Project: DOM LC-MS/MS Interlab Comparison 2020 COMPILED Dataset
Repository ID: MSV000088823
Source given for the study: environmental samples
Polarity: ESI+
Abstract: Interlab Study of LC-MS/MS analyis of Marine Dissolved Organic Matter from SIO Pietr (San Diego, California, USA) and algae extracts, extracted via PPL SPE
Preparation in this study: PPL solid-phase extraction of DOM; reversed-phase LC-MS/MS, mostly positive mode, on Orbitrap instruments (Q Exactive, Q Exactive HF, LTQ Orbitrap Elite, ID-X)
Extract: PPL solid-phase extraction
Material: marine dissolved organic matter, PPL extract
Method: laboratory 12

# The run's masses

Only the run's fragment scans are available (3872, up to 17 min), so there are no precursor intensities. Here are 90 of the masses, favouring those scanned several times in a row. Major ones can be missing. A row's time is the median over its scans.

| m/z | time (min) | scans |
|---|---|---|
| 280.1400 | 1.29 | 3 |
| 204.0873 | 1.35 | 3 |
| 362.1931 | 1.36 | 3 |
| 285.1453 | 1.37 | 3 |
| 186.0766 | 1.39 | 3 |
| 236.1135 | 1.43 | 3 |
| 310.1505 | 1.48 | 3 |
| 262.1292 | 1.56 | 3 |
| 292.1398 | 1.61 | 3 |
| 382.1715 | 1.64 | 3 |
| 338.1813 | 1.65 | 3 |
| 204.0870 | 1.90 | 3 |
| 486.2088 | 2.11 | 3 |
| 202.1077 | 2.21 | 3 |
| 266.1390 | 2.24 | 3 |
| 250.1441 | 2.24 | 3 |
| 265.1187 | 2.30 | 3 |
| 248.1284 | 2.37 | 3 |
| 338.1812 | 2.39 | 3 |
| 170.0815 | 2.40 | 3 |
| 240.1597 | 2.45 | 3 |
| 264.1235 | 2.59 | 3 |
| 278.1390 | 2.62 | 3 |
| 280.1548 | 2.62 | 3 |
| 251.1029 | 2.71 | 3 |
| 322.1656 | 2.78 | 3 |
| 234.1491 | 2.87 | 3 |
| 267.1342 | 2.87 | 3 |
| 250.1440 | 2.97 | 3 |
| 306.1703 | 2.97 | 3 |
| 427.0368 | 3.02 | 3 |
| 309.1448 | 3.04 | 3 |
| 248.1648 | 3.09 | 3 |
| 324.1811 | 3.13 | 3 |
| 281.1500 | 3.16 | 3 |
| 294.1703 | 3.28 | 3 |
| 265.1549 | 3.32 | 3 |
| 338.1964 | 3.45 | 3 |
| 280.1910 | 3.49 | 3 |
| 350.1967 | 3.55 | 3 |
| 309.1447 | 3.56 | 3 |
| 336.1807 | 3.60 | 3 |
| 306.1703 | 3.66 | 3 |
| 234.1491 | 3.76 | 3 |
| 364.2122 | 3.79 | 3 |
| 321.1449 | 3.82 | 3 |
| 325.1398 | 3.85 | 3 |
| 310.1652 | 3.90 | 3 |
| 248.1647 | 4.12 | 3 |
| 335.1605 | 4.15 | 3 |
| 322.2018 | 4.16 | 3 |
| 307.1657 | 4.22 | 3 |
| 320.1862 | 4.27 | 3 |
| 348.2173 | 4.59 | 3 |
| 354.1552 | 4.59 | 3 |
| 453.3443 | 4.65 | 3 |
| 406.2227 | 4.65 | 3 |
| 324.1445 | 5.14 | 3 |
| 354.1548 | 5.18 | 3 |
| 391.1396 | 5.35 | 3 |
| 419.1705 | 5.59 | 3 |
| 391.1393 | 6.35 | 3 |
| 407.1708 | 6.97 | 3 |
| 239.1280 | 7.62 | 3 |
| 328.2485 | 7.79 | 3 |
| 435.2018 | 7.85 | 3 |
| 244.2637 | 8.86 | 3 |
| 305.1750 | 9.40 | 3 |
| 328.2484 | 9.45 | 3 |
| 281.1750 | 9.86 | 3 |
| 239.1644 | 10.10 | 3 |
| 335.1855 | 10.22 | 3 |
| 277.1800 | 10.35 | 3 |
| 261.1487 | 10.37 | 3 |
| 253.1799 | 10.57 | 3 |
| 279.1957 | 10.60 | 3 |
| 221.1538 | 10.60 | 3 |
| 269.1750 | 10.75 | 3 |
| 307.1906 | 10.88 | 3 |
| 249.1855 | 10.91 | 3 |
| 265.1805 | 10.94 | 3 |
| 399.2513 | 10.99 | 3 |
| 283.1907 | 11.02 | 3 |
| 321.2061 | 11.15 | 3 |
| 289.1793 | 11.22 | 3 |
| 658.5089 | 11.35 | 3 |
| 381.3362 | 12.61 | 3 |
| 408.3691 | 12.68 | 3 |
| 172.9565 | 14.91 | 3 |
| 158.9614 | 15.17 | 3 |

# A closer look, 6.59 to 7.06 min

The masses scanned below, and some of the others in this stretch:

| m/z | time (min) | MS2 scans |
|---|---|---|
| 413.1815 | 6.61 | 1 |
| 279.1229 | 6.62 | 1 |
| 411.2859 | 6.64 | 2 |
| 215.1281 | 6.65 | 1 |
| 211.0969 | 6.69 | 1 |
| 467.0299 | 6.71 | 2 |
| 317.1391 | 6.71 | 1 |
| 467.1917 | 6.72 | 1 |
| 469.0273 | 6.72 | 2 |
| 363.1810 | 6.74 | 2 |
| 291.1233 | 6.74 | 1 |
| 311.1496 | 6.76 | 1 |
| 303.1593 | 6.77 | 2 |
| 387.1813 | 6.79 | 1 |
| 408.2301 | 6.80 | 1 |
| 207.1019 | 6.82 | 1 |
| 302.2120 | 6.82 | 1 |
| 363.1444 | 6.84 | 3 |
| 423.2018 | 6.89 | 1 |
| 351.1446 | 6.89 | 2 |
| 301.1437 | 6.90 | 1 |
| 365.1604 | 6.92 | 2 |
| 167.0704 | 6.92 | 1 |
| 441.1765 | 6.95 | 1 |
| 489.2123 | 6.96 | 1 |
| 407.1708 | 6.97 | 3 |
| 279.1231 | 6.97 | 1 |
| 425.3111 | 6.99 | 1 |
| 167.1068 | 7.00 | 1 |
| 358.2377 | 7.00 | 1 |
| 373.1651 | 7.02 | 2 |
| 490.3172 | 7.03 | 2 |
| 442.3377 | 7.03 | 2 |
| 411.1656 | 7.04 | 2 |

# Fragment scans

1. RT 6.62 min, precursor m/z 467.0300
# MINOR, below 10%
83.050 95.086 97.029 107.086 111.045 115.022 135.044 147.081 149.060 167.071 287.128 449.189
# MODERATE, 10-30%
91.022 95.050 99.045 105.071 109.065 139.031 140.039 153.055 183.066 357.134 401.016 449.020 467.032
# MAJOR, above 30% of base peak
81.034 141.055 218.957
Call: Neutral losses: H2O to 449.020. Small ions: 111.045 C6H7O2+, 109.065 C7H9O+, 107.086 C8H11+, 105.071 C8H9+, 99.045 C5H7O2+, 97.029 C5H5O2+, 95.086 C7H11+, 95.050 C6H7O+, 83.050 C5H7O+, 81.034 C5H5O+.

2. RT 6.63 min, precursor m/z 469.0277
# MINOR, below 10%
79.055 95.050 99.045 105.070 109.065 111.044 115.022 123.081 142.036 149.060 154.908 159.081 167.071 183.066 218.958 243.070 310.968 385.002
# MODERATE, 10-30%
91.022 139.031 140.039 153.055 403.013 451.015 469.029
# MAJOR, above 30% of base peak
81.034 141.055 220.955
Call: Small ions: 105.070 C8H9+, 99.045 C5H7O2+, 95.050 C6H7O+, 81.034 C5H5O+, 79.055 C6H7+. Formula candidates: C15H13F3N2O10P+ 0.18; C16H13ClF3N2O9+ 0.18.

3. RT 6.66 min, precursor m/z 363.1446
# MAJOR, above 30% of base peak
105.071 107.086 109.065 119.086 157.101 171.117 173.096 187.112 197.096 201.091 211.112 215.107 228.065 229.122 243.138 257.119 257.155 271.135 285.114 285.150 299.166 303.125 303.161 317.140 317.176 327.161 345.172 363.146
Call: Likely formula C19H22O7 ([M+H]+, ion C19H23O7+).
Assigned peaks: m/z 105.071 C8H9+; m/z 107.086 C8H11+; m/z 109.065 C7H9O+; m/z 119.086 C9H11+; m/z 157.101 C12H13+; m/z 171.117 C13H15+ (C6H8O7 lost); m/z 173.096 C12H13O+ (C7H10O6 lost); m/z 187.112 C13H15O+ (C6H8O6 lost); m/z 197.096 C14H13O+ (C5H10O6 lost); m/z 201.091 C13H13O2+ (C6H10O5 lost); m/z 211.112 C15H15O+ (C4H8O6 lost); m/z 215.107 C14H15O2+ (C5H8O5 lost); m/z 229.122 C15H17O2+ (C4H6O5 lost); m/z 243.138 C16H19O2+ (C3H4O5 lost); m/z 257.119 C16H17O3+ (C3H6O4 lost); m/z 257.155 C17H21O2+ (C2H2O5 lost); m/z 271.135 C17H19O3+ (C2H4O4 lost); m/z 285.114 C17H17O4+ (C2H6O3 lost); m/z 285.150 C18H21O3+ (CH2O4 lost); m/z 303.125 C17H19O5+ (C2H4O2 lost); m/z 317.140 C18H21O5+ (CH2O2 lost); m/z 363.146 C19H23O7+ (precursor)
Structure candidates for C19H22O7 [M+H]+, most likely first: Nagilactone C, CC(C)c1oc(=O)cc2c1C(O)C1OC(=O)C3(C)C(O)C4OC4C2(C)C13 14%; CC1C(=O)OC2CC34C5OC(=O)C3(OC3OC(=O)C(C)C34C(C)C5C)C21 4%; something else 82%

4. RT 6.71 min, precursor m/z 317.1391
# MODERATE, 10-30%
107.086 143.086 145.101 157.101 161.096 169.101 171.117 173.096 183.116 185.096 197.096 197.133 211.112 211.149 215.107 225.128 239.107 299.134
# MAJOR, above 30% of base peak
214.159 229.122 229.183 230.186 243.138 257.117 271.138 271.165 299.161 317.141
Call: The ion is C18H21O5+. May be an in-source fragment.
Assigned peaks: m/z 107.086 C8H11+; m/z 143.086 C11H11+ (C7H10O5 lost); m/z 145.101 C11H13+ (C7H8O5 lost); m/z 157.101 C12H13+ (C6H8O5 lost); m/z 161.096 C11H13O+ (C7H8O4 lost); m/z 169.101 C13H13+ (C5H8O5 lost); m/z 171.117 C13H15+ (C5H6O5 lost); m/z 173.096 C12H13O+ (C6H8O4 lost); m/z 185.096 C13H13O+ (C5H8O4 lost); m/z 197.096 C14H13O+ (C4H8O4 lost); m/z 197.133 C15H17+ (C3H4O5 lost); m/z 211.112 C15H15O+ (C3H6O4 lost); m/z 211.149 C16H19+ (C2H2O5 lost); m/z 215.107 C14H15O2+ (C4H6O3 lost); m/z 225.128 C16H17O+ (C2H4O4 lost); m/z 229.122 C15H17O2+ (C3H4O3 lost); m/z 239.107 C16H15O2+ (C2H6O3 lost); m/z 243.138 C16H19O2+ (C2H2O3 lost); m/z 317.141 C18H21O5+ (precursor)

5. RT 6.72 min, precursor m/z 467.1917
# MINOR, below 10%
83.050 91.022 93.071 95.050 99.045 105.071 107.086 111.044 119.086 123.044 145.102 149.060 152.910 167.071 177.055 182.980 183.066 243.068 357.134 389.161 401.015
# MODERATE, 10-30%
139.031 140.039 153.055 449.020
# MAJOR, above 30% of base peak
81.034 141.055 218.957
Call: The ion is C23H31O10+. This scan alone may not settle the call.
Assigned peaks: m/z 81.034 C5H5O+; m/z 83.050 C5H7O+; m/z 93.071 C7H9+; m/z 95.050 C6H7O+; m/z 99.045 C5H7O2+; m/z 105.071 C8H9+; m/z 107.086 C8H11+; m/z 111.044 C6H7O2+; m/z 119.086 C9H11+; m/z 123.044 C7H7O2+; m/z 141.055 C7H9O3+; m/z 145.102 C11H13+; m/z 149.060 C9H9O2+; m/z 153.055 C8H9O3+; m/z 167.071 C9H11O3+; m/z 177.055 C10H9O3+; m/z 183.066 C9H11O4+; m/z 357.134 C20H21O6+; m/z 389.161 C21H25O7+ (C2H6O3 lost)

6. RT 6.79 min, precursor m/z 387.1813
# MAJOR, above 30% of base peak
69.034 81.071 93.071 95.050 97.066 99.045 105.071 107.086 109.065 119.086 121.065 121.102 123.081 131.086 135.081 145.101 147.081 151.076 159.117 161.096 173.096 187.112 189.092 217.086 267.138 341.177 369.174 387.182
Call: The ion is C22H27O6+.
Assigned peaks: m/z 69.034 C4H5O+; m/z 81.071 C6H9+; m/z 93.071 C7H9+; m/z 95.050 C6H7O+; m/z 97.066 C6H9O+; m/z 99.045 C5H7O2+; m/z 105.071 C8H9+; m/z 107.086 C8H11+; m/z 109.065 C7H9O+; m/z 119.086 C9H11+; m/z 121.065 C8H9O+; m/z 131.086 C10H11+; m/z 135.081 C9H11O+; m/z 145.101 C11H13+; m/z 147.081 C10H11O+; m/z 151.076 C9H11O2+; m/z 159.117 C12H15+; m/z 161.096 C11H13O+; m/z 173.096 C12H13O+; m/z 187.112 C13H15O+; m/z 189.092 C12H13O2+ (C10H14O4 lost); m/z 217.086 C13H13O3+ (C9H14O3 lost); m/z 267.138 C18H19O2+ (C4H8O4 lost); m/z 341.177 C21H25O4+ (CH2O2 lost); m/z 387.182 C22H27O6+ (precursor)

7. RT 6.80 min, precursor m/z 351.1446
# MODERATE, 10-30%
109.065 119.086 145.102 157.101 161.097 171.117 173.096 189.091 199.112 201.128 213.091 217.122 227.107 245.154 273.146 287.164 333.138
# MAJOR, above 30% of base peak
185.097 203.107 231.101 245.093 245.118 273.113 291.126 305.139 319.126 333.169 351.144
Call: Likely formula C18H22O7 ([M+H]+, ion C18H23O7+).
Assigned peaks: m/z 109.065 C7H9O+; m/z 119.086 C9H11+; m/z 145.102 C11H13+; m/z 157.101 C12H13+ (C6H10O7 lost); m/z 161.097 C11H13O+ (C7H10O6 lost); m/z 171.117 C13H15+ (C5H8O7 lost); m/z 173.096 C12H13O+ (C6H10O6 lost); m/z 185.097 C13H13O+ (C5H10O6 lost); m/z 189.091 C12H13O2+ (C6H10O5 lost); m/z 199.112 C14H15O+ (C4H8O6 lost); m/z 201.128 C14H17O+ (C4H6O6 lost); m/z 203.107 C13H15O2+ (C5H8O5 lost); m/z 213.091 C14H13O2+ (C4H10O5 lost); m/z 227.107 C15H15O2+ (C3H8O5 lost); m/z 245.118 C15H17O3+ (C3H6O4 lost); m/z 245.154 C16H21O2+ (C2H2O5 lost); m/z 273.113 C16H17O4+ (C2H6O3 lost); m/z 305.139 C17H21O5+ (CH2O2 lost); m/z 351.144 C18H23O7+ (precursor)

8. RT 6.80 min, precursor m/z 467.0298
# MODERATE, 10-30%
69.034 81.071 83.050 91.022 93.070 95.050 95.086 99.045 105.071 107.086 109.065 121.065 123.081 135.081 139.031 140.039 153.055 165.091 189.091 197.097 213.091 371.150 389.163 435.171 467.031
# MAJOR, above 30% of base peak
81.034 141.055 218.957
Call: Small ions: 109.065 C7H9O+, 107.086 C8H11+, 105.071 C8H9+, 99.045 C5H7O2+, 95.086 C7H11+, 95.050 C6H7O+, 93.070 C7H9+, 83.050 C5H7O+, 81.071 C6H9+, 81.034 C5H5O+, 69.034 C4H5O+.

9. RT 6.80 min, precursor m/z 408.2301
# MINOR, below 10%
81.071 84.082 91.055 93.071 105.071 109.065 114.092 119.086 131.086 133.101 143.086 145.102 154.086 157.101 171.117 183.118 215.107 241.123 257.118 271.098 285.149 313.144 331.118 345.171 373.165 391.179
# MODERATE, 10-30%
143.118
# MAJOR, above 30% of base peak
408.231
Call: Small ions: 171.117 C13H15+, 157.101 C12H13+, 145.102 C11H13+, 143.086 C11H11+, 131.086 C10H11+, 119.086 C9H11+, 109.065 C7H9O+, 105.071 C8H9+, 93.071 C7H9+, 91.055 C7H7+, 84.082 C5H10N+, 81.071 C6H9+. Possible markers: 91.055 (benzyl or tropylium), 84.082 (lysine or pipecolate immonium).

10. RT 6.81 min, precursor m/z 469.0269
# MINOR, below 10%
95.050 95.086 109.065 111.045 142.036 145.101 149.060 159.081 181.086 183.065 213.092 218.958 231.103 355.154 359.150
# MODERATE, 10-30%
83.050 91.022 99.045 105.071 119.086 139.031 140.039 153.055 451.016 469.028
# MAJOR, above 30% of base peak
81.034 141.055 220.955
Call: Small ions: 145.101 C11H13+, 119.086 C9H11+, 111.045 C6H7O2+, 109.065 C7H9O+, 105.071 C8H9+, 99.045 C5H7O2+, 95.086 C7H11+, 95.050 C6H7O+, 83.050 C5H7O+, 81.034 C5H5O+.

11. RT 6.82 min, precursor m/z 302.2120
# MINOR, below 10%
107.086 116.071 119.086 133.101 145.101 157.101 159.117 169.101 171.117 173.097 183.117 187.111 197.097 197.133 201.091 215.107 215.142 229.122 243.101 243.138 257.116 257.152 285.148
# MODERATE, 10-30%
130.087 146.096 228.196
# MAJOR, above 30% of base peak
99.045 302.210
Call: Formula candidates: C19H28NO2+ 0.68. Top candidate: [M+H]+ of C19H27NO2. If C19H28NO2+: assigned ions: 243.138 C16H19O2+, 215.107 C14H15O2+, 201.091 C13H13O2+, 197.133 C15H17+, 187.111 C13H15O+, 183.117 C14H15+, 173.097 C12H13O+, 171.117 C13H15+, 169.101 C13H13+, 159.117 C12H15+, 157.101 C12H13+, 146.096 C10H12N+, 145.101 C11H13+, 130.087 C6H12NO2+, 119.086 C9H11+, 116.071 C5H10NO2+, 107.086 C8H11+, 99.045 C5H7O2+.

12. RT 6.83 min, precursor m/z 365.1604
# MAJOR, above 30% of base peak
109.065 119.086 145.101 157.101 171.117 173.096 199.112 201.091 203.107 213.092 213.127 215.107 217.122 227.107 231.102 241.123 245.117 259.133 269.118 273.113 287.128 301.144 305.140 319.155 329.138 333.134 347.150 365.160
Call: Likely formula C19H24O7 ([M+H]+, ion C19H25O7+).
Assigned peaks: m/z 109.065 C7H9O+; m/z 119.086 C9H11+; m/z 145.101 C11H13+; m/z 157.101 C12H13+; m/z 171.117 C13H15+ (C6H10O7 lost); m/z 173.096 C12H13O+ (C7H12O6 lost); m/z 199.112 C14H15O+ (C5H10O6 lost); m/z 201.091 C13H13O2+ (C6H12O5 lost); m/z 203.107 C13H15O2+ (C6H10O5 lost); m/z 213.092 C14H13O2+ (C5H12O5 lost); m/z 213.127 C15H17O+ (C4H8O6 lost); m/z 215.107 C14H15O2+ (C5H10O5 lost); m/z 217.122 C14H17O2+ (C5H8O5 lost); m/z 227.107 C15H15O2+ (C4H10O5 lost); m/z 231.102 C14H15O3+ (C5H10O4 lost); m/z 241.123 C16H17O2+ (C3H8O5 lost); m/z 259.133 C16H19O3+ (C3H6O4 lost); m/z 269.118 C17H17O3+; m/z 273.113 C16H17O4+ (C3H8O3 lost); m/z 287.128 C17H19O4+ (C2H6O3 lost); m/z 301.144 C18H21O4+ (CH2O2 + H2O lost); m/z 305.140 C17H21O5+ (C2H4O2 lost); m/z 319.155 C18H23O5+ (CH2O2 lost); m/z 329.138 C19H21O5+ (2 H2O lost); m/z 333.134 C18H21O6+ (CH4O lost); m/z 347.150 C19H23O6+ (H2O lost); m/z 365.160 C19H25O7+ (precursor)

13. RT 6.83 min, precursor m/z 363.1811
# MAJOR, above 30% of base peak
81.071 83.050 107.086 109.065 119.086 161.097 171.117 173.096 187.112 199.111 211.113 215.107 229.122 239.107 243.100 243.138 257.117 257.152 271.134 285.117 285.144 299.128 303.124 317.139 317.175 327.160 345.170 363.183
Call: Likely formula C20H26O6 ([M+H]+, ion C20H27O6+).
Assigned peaks: m/z 81.071 C6H9+; m/z 83.050 C5H7O+; m/z 107.086 C8H11+; m/z 109.065 C7H9O+; m/z 119.086 C9H11+; m/z 161.097 C11H13O+; m/z 171.117 C13H15+ (C7H12O6 lost); m/z 173.096 C12H13O+ (C8H14O5 lost); m/z 187.112 C13H15O+ (C7H12O5 lost); m/z 211.113 C15H15O+ (C5H12O5 lost); m/z 215.107 C14H15O2+ (C6H12O4 lost); m/z 229.122 C15H17O2+ (C5H10O4 lost); m/z 243.138 C16H19O2+ (C4H8O4 lost); m/z 257.117 C16H17O3+ (C4H10O3 lost); m/z 271.134 C17H19O3+ (C3H8O3 lost); m/z 299.128 C18H19O4+; m/z 303.124 C17H19O5+ (C3H8O lost); m/z 317.139 C18H21O5+ (C2H6O lost); m/z 317.175 C19H25O4+ (CH2O2 lost); m/z 327.160 C20H23O4+ (2 H2O lost); m/z 345.170 C20H25O5+ (H2O lost); m/z 363.183 C20H27O6+ (precursor)

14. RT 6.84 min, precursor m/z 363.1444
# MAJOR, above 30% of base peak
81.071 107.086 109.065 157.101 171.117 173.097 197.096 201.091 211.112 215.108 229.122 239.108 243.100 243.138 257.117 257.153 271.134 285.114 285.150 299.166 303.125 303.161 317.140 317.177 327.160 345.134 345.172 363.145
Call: Likely formula C19H22O7 ([M+H]+, ion C19H23O7+).
Assigned peaks: m/z 81.071 C6H9+; m/z 107.086 C8H11+; m/z 109.065 C7H9O+; m/z 157.101 C12H13+; m/z 171.117 C13H15+ (C6H8O7 lost); m/z 173.097 C12H13O+ (C7H10O6 lost); m/z 197.096 C14H13O+ (C5H10O6 lost); m/z 201.091 C13H13O2+ (C6H10O5 lost); m/z 211.112 C15H15O+ (C4H8O6 lost); m/z 215.108 C14H15O2+ (C5H8O5 lost); m/z 229.122 C15H17O2+ (C4H6O5 lost); m/z 239.108 C16H15O2+ (C3H8O5 lost); m/z 243.138 C16H19O2+ (C3H4O5 lost); m/z 257.117 C16H17O3+ (C3H6O4 lost); m/z 257.153 C17H21O2+ (C2H2O5 lost); m/z 271.134 C17H19O3+ (C2H4O4 lost); m/z 285.114 C17H17O4+ (C2H6O3 lost); m/z 285.150 C18H21O3+ (CH2O4 lost); m/z 303.125 C17H19O5+ (C2H4O2 lost); m/z 317.140 C18H21O5+ (CH2O2 lost); m/z 345.134 C19H21O6+ (H2O lost); m/z 363.145 C19H23O7+ (precursor)
Structure candidates for C19H22O7 [M+H]+, most likely first: Nagilactone C, CC(C)c1oc(=O)cc2c1C(O)C1OC(=O)C3(C)C(O)C4OC4C2(C)C13 14%; CC1C(=O)OC2CC34C5OC(=O)C3(OC3OC(=O)C(C)C34C(C)C5C)C21 4%; something else 82%

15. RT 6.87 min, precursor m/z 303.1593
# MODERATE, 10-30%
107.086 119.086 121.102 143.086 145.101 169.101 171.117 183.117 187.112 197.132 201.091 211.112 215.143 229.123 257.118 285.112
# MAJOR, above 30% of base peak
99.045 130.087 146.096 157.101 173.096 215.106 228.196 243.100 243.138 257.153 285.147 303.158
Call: The ion is C18H23O4+.
Assigned peaks: m/z 99.045 C5H7O2+; m/z 107.086 C8H11+ (C10H12O4 lost); m/z 119.086 C9H11+ (C9H12O4 lost); m/z 143.086 C11H11+ (C7H12O4 lost); m/z 145.101 C11H13+ (C7H10O4 lost); m/z 157.101 C12H13+ (C6H10O4 lost); m/z 171.117 C13H15+ (C5H8O4 lost); m/z 173.096 C12H13O+ (C6H10O3 lost); m/z 183.117 C14H15+ (C4H8O4 lost); m/z 187.112 C13H15O+ (C5H8O3 lost); m/z 197.132 C15H17+ (C3H6O4 lost); m/z 201.091 C13H13O2+ (C5H10O2 lost); m/z 211.112 C15H15O+ (C3H8O3 lost); m/z 215.106 C14H15O2+ (C4H8O2 lost); m/z 215.143 C15H19O+ (C3H4O3 lost); m/z 229.123 C15H17O2+ (C3H6O2 lost); m/z 243.138 C16H19O2+ (C2H4O2 lost); m/z 257.118 C16H17O3+ (C2H6O lost); m/z 257.153 C17H21O2+ (CH2O2 lost); m/z 303.158 C18H23O4+ (precursor)

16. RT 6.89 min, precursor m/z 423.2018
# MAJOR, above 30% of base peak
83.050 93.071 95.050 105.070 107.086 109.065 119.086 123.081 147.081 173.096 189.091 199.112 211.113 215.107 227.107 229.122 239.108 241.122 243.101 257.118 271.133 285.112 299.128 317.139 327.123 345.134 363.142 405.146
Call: Likely formula C22H30O8 ([M+H]+, ion C22H31O8+).
Assigned peaks: m/z 83.050 C5H7O+; m/z 93.071 C7H9+; m/z 95.050 C6H7O+; m/z 105.070 C8H9+; m/z 107.086 C8H11+; m/z 109.065 C7H9O+; m/z 119.086 C9H11+; m/z 147.081 C10H11O+; m/z 173.096 C12H13O+; m/z 189.091 C12H13O2+; m/z 199.112 C14H15O+; m/z 211.113 C15H15O+; m/z 215.107 C14H15O2+; m/z 227.107 C15H15O2+ (C7H16O6 lost); m/z 229.122 C15H17O2+ (C7H14O6 lost); m/z 241.122 C16H17O2+ (C6H14O6 lost); m/z 257.118 C16H17O3+ (C6H14O5 lost); m/z 271.133 C17H19O3+ (C5H12O5 lost); m/z 317.139 C18H21O5+ (C4H10O3 lost); m/z 327.123 C19H19O5+; m/z 345.134 C19H21O6+

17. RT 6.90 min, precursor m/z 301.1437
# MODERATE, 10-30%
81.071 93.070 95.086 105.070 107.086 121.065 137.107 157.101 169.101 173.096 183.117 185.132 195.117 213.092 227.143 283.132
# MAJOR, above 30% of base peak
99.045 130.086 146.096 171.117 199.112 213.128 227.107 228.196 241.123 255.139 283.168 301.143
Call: Neutral losses: CH2O2 to 255.139, C2H4O2 to 241.123, C2H2O3 to 227.143, C5H8O4 to 169.101. Small ions: 171.117 C13H15+, 169.101 C13H13+, 157.101 C12H13+, 146.096 C10H12N+, 137.107 C8H13N2+, 121.065 C8H9O+, 107.086 C8H11+, 105.070 C8H9+, 99.045 C5H7O2+, 95.086 C7H11+, 93.070 C7H9+, 81.071 C6H9+.

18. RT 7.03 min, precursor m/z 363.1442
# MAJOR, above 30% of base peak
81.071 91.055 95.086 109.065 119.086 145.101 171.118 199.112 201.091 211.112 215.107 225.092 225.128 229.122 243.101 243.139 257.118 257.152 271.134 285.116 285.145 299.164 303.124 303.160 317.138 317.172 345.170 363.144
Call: Likely formula C19H22O7 ([M+H]+, ion C19H23O7+).
Assigned peaks: m/z 81.071 C6H9+; m/z 91.055 C7H7+; m/z 95.086 C7H11+; m/z 109.065 C7H9O+; m/z 119.086 C9H11+; m/z 145.101 C11H13+; m/z 171.118 C13H15+ (C6H8O7 lost); m/z 199.112 C14H15O+ (C5H8O6 lost); m/z 201.091 C13H13O2+ (C6H10O5 lost); m/z 211.112 C15H15O+ (C4H8O6 lost); m/z 215.107 C14H15O2+ (C5H8O5 lost); m/z 225.092 C15H13O2+ (C4H10O5 lost); m/z 225.128 C16H17O+ (C3H6O6 lost); m/z 229.122 C15H17O2+ (C4H6O5 lost); m/z 243.101 C15H15O3+ (C4H8O4 lost); m/z 243.139 C16H19O2+ (C3H4O5 lost); m/z 257.118 C16H17O3+ (C3H6O4 lost); m/z 271.134 C17H19O3+ (C2H4O4 lost); m/z 303.124 C17H19O5+ (C2H4O2 lost); m/z 317.138 C18H21O5+ (CH2O2 lost); m/z 363.144 C19H23O7+ (precursor)
Structure candidates for C19H22O7 [M+H]+, most likely first: Nagilactone C, CC(C)c1oc(=O)cc2c1C(O)C1OC(=O)C3(C)C(O)C4OC4C2(C)C13 14%; CC1C(=O)OC2CC34C5OC(=O)C3(OC3OC(=O)C(C)C34C(C)C5C)C21 4%; something else 82%

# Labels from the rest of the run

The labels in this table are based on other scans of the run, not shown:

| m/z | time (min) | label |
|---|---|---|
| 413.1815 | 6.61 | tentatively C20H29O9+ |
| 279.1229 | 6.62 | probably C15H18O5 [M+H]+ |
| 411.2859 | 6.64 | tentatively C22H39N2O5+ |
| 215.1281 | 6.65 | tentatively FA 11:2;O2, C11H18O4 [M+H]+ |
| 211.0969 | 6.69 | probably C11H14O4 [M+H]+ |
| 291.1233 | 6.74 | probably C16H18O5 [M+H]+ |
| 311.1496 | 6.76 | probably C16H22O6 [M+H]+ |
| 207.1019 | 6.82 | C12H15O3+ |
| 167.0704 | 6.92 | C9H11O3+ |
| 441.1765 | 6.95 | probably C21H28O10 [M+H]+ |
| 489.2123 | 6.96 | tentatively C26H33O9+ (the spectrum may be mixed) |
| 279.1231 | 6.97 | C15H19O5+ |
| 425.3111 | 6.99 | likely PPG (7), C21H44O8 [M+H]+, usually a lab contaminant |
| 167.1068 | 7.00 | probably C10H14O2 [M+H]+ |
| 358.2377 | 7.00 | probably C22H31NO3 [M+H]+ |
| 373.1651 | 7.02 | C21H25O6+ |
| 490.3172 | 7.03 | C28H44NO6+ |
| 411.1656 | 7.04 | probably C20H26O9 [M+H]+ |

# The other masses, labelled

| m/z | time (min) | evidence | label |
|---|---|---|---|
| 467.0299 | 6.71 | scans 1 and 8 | unknown |
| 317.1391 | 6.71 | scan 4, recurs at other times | C18H21O5+ (perhaps background, or a peak's tail) |
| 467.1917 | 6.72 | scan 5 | probably C23H31O10+ |
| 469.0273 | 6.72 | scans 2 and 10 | unknown |
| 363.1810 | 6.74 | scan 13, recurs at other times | probably C20H26O6 [M+H]+ (perhaps background, or a peak's tail) |
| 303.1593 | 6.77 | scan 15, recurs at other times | C18H23O4+ (perhaps background, or a peak's tail) |
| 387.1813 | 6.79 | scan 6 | C22H27O6+ |
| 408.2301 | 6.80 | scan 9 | unknown |
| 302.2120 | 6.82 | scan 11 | unknown |
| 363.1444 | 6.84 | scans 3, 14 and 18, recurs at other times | probably C19H22O7 [M+H]+ (perhaps background, or a peak's tail) |
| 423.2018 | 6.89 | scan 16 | probably C22H30O8 [M+H]+ |
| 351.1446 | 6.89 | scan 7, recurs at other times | probably C18H22O7 [M+H]+ (perhaps background, or a peak's tail) |
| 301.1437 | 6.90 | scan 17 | unknown |
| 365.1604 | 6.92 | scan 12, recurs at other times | probably C19H24O7 [M+H]+ (perhaps background, or a peak's tail) |
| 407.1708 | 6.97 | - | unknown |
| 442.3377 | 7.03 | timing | probably [M+NH4]+ of the molecule that gives 425.3111 (likely PPG (7)), usually a lab contaminant |

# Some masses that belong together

- At 6.99 min, 2 masses probably come from one molecule, likely PPG (7) (C21H44O8), usually a lab contaminant: 425.3111 [M+H]+ and 442.3377 [M+NH4]+.